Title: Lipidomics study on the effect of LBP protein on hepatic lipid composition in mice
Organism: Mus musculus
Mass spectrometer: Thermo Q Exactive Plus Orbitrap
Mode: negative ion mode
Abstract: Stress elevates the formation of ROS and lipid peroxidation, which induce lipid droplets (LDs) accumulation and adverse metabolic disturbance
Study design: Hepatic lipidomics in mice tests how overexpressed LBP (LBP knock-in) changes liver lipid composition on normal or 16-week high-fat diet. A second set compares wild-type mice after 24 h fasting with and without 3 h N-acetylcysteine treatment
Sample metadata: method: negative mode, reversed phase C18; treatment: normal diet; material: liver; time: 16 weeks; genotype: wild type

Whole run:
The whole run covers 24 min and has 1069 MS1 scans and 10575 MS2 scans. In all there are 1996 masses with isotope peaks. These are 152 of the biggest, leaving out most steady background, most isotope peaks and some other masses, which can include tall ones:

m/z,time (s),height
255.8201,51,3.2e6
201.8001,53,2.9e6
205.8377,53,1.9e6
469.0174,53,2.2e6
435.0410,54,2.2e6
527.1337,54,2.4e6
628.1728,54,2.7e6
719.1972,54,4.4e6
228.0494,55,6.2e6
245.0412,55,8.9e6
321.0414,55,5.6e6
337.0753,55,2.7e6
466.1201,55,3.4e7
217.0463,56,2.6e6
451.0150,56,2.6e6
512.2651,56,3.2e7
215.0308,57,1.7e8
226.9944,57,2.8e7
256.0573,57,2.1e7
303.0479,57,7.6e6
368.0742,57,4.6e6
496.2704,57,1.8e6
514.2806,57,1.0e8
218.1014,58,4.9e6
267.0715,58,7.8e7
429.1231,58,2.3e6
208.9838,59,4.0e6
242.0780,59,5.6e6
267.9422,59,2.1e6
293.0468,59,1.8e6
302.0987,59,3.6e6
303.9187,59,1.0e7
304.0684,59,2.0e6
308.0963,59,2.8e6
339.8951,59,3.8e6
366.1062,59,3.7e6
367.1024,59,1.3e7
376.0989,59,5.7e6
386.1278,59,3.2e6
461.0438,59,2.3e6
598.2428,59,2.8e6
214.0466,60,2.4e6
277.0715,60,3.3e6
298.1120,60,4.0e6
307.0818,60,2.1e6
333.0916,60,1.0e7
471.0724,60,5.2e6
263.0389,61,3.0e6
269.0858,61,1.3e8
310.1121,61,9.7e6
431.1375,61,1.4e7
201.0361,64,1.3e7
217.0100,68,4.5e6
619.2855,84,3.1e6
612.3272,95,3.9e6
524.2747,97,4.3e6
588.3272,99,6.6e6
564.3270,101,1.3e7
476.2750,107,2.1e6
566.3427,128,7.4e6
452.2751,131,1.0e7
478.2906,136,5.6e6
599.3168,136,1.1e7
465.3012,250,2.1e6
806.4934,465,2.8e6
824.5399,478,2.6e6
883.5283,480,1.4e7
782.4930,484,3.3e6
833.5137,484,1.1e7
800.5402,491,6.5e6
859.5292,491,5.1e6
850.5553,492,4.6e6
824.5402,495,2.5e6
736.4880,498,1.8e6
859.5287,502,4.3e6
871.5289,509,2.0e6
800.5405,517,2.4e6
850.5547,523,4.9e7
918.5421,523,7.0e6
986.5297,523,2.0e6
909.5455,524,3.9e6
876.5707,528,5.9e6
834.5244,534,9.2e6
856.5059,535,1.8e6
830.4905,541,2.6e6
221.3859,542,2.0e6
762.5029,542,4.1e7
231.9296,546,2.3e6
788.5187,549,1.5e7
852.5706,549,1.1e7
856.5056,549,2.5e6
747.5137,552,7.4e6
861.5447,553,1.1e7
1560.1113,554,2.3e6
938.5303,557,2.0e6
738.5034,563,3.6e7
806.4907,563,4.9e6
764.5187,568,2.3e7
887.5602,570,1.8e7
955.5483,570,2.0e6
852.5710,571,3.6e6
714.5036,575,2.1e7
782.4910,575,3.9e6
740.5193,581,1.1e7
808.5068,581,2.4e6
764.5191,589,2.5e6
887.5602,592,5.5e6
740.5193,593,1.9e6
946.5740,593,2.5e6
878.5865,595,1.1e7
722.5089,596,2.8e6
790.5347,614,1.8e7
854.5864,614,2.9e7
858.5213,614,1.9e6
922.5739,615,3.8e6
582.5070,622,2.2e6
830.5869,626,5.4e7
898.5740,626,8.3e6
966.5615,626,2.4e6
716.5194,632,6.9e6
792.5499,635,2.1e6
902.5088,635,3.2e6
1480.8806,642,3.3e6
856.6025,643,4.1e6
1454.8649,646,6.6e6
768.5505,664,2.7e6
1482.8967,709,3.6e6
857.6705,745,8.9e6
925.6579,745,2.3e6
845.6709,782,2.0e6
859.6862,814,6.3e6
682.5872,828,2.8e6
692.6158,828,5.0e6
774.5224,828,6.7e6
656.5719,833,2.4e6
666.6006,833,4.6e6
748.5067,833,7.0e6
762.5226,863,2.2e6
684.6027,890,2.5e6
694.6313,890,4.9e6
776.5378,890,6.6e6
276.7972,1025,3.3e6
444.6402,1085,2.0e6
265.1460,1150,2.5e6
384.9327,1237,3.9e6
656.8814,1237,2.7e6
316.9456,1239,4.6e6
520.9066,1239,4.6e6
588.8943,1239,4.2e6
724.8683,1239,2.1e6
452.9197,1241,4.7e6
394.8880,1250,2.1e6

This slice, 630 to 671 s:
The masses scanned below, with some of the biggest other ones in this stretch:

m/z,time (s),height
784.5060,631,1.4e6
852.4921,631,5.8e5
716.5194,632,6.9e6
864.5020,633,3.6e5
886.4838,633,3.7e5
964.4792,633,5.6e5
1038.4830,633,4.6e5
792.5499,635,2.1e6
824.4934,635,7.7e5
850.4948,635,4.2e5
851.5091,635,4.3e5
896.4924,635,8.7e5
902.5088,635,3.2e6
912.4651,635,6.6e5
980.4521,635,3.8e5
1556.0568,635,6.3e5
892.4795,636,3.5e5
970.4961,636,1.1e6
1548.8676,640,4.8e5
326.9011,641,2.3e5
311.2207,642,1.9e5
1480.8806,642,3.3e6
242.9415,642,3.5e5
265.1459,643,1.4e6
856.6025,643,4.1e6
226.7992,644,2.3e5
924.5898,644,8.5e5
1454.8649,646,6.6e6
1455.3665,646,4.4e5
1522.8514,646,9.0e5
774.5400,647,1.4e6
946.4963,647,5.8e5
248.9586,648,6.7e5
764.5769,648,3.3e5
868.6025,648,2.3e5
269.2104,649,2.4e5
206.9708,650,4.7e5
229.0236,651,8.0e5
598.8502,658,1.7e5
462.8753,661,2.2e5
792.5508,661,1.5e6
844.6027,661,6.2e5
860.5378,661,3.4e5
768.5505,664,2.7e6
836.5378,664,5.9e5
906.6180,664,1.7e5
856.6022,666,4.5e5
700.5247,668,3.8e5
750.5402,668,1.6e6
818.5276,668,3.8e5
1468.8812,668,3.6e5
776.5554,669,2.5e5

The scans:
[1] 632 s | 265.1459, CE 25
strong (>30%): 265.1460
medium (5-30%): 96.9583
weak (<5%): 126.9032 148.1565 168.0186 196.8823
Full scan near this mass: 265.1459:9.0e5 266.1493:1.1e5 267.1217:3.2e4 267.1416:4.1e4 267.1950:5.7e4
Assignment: Ion formula C12H25O4S-; adduct and structure open. A better scan would help confirm this.

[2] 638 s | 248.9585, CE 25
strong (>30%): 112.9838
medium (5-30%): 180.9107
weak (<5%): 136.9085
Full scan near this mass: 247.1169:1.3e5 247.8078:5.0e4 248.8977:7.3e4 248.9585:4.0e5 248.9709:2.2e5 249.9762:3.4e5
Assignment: Likely inorganic or metal-containing ion. A better scan would help confirm this. (p = 0.78)

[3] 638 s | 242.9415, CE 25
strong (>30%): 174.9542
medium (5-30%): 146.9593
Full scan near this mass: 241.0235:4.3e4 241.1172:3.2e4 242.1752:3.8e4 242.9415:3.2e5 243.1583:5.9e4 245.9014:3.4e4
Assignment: Likely inorganic or metal-containing ion. A better scan would help confirm this. (p = 0.78)

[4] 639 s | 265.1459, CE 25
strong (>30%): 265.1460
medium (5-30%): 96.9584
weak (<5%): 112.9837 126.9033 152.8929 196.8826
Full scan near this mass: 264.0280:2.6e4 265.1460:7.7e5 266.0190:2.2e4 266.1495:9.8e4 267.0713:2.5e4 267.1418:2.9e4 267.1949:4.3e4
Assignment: Likely inorganic or metal-containing ion. (p = 0.80)

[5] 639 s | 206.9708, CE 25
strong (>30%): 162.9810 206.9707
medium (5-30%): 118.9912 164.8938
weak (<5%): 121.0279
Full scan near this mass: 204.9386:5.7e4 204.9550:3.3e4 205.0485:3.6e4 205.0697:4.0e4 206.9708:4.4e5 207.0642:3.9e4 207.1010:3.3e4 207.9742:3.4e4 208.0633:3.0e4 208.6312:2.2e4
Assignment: Likely inorganic or metal-containing ion. A better scan would help confirm this. (p = 0.78)

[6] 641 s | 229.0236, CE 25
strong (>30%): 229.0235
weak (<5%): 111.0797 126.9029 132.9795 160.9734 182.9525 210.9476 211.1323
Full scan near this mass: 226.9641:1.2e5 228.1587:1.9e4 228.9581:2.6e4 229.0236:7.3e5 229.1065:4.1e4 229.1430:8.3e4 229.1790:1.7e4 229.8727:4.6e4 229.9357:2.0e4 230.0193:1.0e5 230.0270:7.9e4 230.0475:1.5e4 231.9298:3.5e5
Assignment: Likely inorganic or metal-containing ion. (p = 0.80)

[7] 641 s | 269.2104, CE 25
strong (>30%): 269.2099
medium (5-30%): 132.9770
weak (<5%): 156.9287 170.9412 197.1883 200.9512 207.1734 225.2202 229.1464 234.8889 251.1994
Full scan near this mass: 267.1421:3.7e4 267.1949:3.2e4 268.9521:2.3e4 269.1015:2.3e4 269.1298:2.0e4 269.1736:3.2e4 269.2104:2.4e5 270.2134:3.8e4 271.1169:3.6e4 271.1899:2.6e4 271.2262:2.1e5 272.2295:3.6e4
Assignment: Tentative composition C16H29O3-. A better scan would help confirm this.

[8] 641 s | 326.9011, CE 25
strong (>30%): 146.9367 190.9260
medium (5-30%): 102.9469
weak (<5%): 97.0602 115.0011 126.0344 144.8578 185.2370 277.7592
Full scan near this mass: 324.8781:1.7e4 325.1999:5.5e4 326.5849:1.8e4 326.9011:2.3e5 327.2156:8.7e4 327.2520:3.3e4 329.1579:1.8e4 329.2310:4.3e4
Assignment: Likely inorganic or metal-containing ion. (p = 0.80)

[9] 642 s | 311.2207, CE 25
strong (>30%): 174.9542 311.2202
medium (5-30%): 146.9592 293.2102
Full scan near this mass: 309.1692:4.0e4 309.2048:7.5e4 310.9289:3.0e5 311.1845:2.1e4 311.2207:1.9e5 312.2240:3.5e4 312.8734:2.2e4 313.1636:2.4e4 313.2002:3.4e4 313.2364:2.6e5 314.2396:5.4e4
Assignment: Tentative composition C18H31O4-. Some main peaks are unassigned, so the spectrum may be mixed. The spectrum may be mixed.

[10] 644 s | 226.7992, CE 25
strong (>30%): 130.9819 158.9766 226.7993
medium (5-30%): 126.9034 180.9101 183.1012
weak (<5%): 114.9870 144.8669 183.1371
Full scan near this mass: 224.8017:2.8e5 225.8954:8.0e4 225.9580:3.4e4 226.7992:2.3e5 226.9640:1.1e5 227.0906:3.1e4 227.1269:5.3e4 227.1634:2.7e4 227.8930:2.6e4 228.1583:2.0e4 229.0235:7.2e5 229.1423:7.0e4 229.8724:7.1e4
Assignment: Likely inorganic or metal-containing ion. (p = 0.80) The spectrum may be mixed.

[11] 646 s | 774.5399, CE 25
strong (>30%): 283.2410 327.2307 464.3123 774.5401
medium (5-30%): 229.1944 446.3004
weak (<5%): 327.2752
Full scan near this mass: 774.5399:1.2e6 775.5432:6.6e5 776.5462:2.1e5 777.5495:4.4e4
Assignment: Ion formula C45H77NO7P-; adduct and structure open. (p = 1.00). Class: Glycerophospholipids.
Peak formulas, by exact mass: m/z 774.5401 precursor | m/z 446.3004 C23H45NO5P- | m/z 327.2307 C22H31O2- | m/z 283.2410 C21H31- | m/z 229.1944 C17H25-

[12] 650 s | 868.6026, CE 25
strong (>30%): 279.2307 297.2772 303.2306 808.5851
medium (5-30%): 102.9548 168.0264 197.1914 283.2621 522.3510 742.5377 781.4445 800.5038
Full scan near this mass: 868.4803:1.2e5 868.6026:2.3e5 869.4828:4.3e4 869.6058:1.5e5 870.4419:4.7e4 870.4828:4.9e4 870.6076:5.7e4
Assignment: The fragments point to phosphatidylcholine: PC 19:0_20:4, C47H86NO8P, [M+HCOO]-.
Peak formulas, by exact mass: m/z 522.3510 C26H53NO7P- | m/z 303.2306 C20H31O2- | m/z 297.2772 C19H37O2- | m/z 283.2621 C18H35O2- | m/z 279.2307 C18H31O2-

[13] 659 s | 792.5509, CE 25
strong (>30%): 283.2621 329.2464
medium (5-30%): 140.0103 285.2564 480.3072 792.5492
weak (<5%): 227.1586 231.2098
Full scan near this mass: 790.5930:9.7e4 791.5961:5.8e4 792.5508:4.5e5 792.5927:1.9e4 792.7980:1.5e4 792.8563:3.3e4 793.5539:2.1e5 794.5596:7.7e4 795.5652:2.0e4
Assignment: PE 18:0_22:5, C45H80NO8P, [M-H]-; phosphatidylethanolamine by its class-specific fragments.
Peak formulas, by exact mass: m/z 792.5492 precursor | m/z 480.3072 C23H47NO7P- | m/z 329.2464 C22H33O2- | m/z 285.2564 C21H33- | m/z 283.2621 C18H35O2- | m/z 140.0103 C2H7NO4P-

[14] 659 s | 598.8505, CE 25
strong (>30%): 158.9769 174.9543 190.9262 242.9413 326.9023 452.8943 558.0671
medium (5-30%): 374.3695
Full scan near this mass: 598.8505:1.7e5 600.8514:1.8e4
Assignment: Likely inorganic or metal-containing ion. (p = 0.65)

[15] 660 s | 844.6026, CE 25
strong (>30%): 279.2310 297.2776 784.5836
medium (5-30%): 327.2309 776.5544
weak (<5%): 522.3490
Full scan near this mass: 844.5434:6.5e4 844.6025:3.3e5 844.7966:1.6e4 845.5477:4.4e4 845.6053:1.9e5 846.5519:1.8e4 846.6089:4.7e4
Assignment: Fragments are those of a phosphatidylcholine. Mass fits PC 18:2_19:0, C45H86NO8P, as [M+HCOO]-.
Peak formulas, by exact mass: m/z 776.5544 C45H79NO7P- | m/z 327.2309 C22H31O2- | m/z 297.2776 C19H37O2- | m/z 279.2310 C18H31O2-

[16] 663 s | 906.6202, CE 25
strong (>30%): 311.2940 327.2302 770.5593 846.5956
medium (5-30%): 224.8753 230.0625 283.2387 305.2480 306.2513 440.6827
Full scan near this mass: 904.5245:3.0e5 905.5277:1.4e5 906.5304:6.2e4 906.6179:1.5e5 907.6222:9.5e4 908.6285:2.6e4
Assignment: Fragments are those of a phosphatidylcholine. Mass fits PC 20:0_22:6, C50H88NO8P, as [M+HCOO]-.
Peak formulas, by exact mass: m/z 846.5956 C49H85NO8P- (C2H4O2 lost) | m/z 770.5593 C50H77NO3P- | m/z 327.2302 C22H31O2- | m/z 311.2940 C20H39O2-

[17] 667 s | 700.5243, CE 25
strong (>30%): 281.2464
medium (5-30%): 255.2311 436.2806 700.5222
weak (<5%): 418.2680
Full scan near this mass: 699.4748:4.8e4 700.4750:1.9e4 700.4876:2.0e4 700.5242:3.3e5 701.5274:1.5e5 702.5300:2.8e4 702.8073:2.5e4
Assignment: C39H75NO7P-; most likely C39H76NO7P as [M-H]-. No structure assigned. (p = 0.99). Class: Glycerophospholipids.
Peak formulas, by exact mass: m/z 700.5222 precursor | m/z 436.2806 C21H43NO6P- | m/z 281.2464 C18H33O2- | m/z 255.2311 C16H31O2-

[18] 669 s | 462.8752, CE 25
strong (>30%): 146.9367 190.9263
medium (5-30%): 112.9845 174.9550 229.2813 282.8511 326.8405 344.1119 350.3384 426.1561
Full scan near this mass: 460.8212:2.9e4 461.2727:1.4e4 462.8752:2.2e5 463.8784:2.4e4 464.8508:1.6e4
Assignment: Likely inorganic or metal-containing ion. (p = 0.80)

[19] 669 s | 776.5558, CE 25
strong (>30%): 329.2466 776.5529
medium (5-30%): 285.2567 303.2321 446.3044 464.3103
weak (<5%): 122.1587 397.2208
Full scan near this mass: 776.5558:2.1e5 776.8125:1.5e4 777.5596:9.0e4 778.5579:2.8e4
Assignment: C45H79NO7P-; most likely C45H80NO7P as [M-H]-. No structure assigned. (p = 0.97). Class: Glycerophospholipids.
Peak formulas, by exact mass: m/z 776.5529 precursor | m/z 464.3103 C23H47NO6P- | m/z 329.2466 C22H33O2- | m/z 285.2567 C21H33-

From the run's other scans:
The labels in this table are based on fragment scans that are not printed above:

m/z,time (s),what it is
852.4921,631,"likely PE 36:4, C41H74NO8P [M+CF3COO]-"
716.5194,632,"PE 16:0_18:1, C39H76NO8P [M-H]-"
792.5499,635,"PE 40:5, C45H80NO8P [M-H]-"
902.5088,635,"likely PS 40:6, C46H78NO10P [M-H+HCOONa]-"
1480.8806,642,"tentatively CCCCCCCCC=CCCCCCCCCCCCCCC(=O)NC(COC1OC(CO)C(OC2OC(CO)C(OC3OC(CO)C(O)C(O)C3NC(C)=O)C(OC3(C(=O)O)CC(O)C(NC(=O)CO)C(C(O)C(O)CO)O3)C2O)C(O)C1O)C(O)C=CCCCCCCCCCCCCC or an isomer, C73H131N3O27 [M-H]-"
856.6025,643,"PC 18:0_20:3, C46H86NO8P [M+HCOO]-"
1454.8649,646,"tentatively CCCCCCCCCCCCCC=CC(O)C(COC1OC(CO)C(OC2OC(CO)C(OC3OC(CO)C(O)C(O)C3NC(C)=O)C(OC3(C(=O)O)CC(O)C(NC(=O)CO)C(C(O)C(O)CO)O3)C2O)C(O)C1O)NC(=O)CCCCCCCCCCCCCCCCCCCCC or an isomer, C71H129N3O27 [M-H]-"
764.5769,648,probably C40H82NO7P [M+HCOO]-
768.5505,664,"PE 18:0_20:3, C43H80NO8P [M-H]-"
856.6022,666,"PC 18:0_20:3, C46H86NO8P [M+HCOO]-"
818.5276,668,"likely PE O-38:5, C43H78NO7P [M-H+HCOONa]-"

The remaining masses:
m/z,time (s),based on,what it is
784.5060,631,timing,probably [M-H+HCOONa]- of the molecule that gives 716.5194 (PE 16:0_18:1)
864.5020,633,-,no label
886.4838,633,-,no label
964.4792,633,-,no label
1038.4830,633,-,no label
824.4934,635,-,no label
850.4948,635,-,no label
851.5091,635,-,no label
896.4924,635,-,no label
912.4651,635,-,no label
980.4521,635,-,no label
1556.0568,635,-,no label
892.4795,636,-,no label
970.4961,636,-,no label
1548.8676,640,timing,probably [M-H+HCOONa]- of the molecule that gives 1480.8806 (C73H131N3O27)
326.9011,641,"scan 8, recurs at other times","probably an inorganic or metal-containing ion (perhaps background, or a peak's tail)"
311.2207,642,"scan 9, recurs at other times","tentatively C18H31O4- (the spectrum may be mixed) (perhaps background, or a peak's tail)"
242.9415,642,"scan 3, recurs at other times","probably an inorganic or metal-containing ion (perhaps background, or a peak's tail)"
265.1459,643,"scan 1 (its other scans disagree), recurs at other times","probably C12H25O4S- (perhaps background, or a peak's tail)"
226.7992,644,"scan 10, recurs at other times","probably an inorganic or metal-containing ion (perhaps background, or a peak's tail)"
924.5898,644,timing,probably [M+HCOO+HCOONa]- of the molecule that gives 856.6025 (PC 18:0_20:3)
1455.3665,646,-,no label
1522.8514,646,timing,probably [M-H+HCOONa]- of the molecule that gives 1454.8649 (C71H129N3O27)
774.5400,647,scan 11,C45H77NO7P-
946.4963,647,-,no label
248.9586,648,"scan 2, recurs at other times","probably an inorganic or metal-containing ion (perhaps background, or a peak's tail)"
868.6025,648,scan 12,"PC 19:0_20:4, C47H86NO8P [M+HCOO]-"
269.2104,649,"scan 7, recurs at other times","tentatively C16H29O3- (perhaps background, or a peak's tail)"
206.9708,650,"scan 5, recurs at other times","probably an inorganic or metal-containing ion (perhaps background, or a peak's tail)"
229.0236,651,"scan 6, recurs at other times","probably an inorganic or metal-containing ion (perhaps background, or a peak's tail)"
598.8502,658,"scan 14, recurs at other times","probably an inorganic or metal-containing ion (perhaps background, or a peak's tail)"
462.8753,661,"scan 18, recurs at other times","probably an inorganic or metal-containing ion (perhaps background, or a peak's tail)"
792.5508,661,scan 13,"PE 18:0_22:5, C45H80NO8P [M-H]-"
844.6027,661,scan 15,"PC 18:2_19:0, C45H86NO8P [M+HCOO]-"
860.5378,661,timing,probably [M-H+HCOONa]- of the molecule that gives 792.5508 (PE 18:0_22:5)
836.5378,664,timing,probably [M-H+HCOONa]- of the molecule that gives 768.5505 (PE 18:0_20:3)
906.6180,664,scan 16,"PC 20:0_22:6, C50H88NO8P [M+HCOO]-"
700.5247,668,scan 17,probably C39H76NO7P [M-H]-
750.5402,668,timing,probably [M-H]- of the molecule that gives 818.5276 (likely PE O-38:5)
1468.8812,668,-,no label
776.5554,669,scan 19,probably C45H80NO7P [M-H]-

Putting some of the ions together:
- At 632 s, 2 masses probably come from one molecule, PE 16:0_18:1 (C39H76NO8P): 716.5194 [M-H]- and 784.5060 [M-H+HCOONa]-.
- At 642 s, 2 masses probably come from one molecule, tentatively CCCCCCCCC=CCCCCCCCCCCCCCC(=O)NC(COC1OC(CO)C(OC2OC(CO)C(OC3OC(CO)C(O)C(O)C3NC(C)=O)C(OC3(C(=O)O)CC(O)C(NC(=O)CO)C(C(O)C(O)CO)O3)C2O)C(O)C1O)C(O)C=CCCCCCCCCCCCCC or an isomer (C73H131N3O27): 1480.8806 [M-H]- and 1548.8676 [M-H+HCOONa]-.
- At 643 s, 2 masses probably come from one molecule, PC 18:0_20:3 (C46H86NO8P): 856.6025 [M+HCOO]- and 924.5898 [M+HCOO+HCOONa]-.
- At 646 s, 2 masses probably come from one molecule, tentatively CCCCCCCCCCCCCC=CC(O)C(COC1OC(CO)C(OC2OC(CO)C(OC3OC(CO)C(O)C(O)C3NC(C)=O)C(OC3(C(=O)O)CC(O)C(NC(=O)CO)C(C(O)C(O)CO)O3)C2O)C(O)C1O)NC(=O)CCCCCCCCCCCCCCCCCCCCC or an isomer (C71H129N3O27): 1454.8649 [M-H]- and 1522.8514 [M-H+HCOONa]-.
- At 661 s, 2 masses probably come from one molecule, PE 18:0_22:5 (C45H80NO8P): 792.5508 [M-H]- and 860.5378 [M-H+HCOONa]-.
- At 664 s, 2 masses probably come from one molecule, PE 18:0_20:3 (C43H80NO8P): 768.5505 [M-H]- and 836.5378 [M-H+HCOONa]-.
- At 668 s, 2 masses probably come from one molecule, likely PE O-38:5 (C43H78NO7P): 818.5276 [M-H+HCOONa]- and 750.5402 [M-H]-.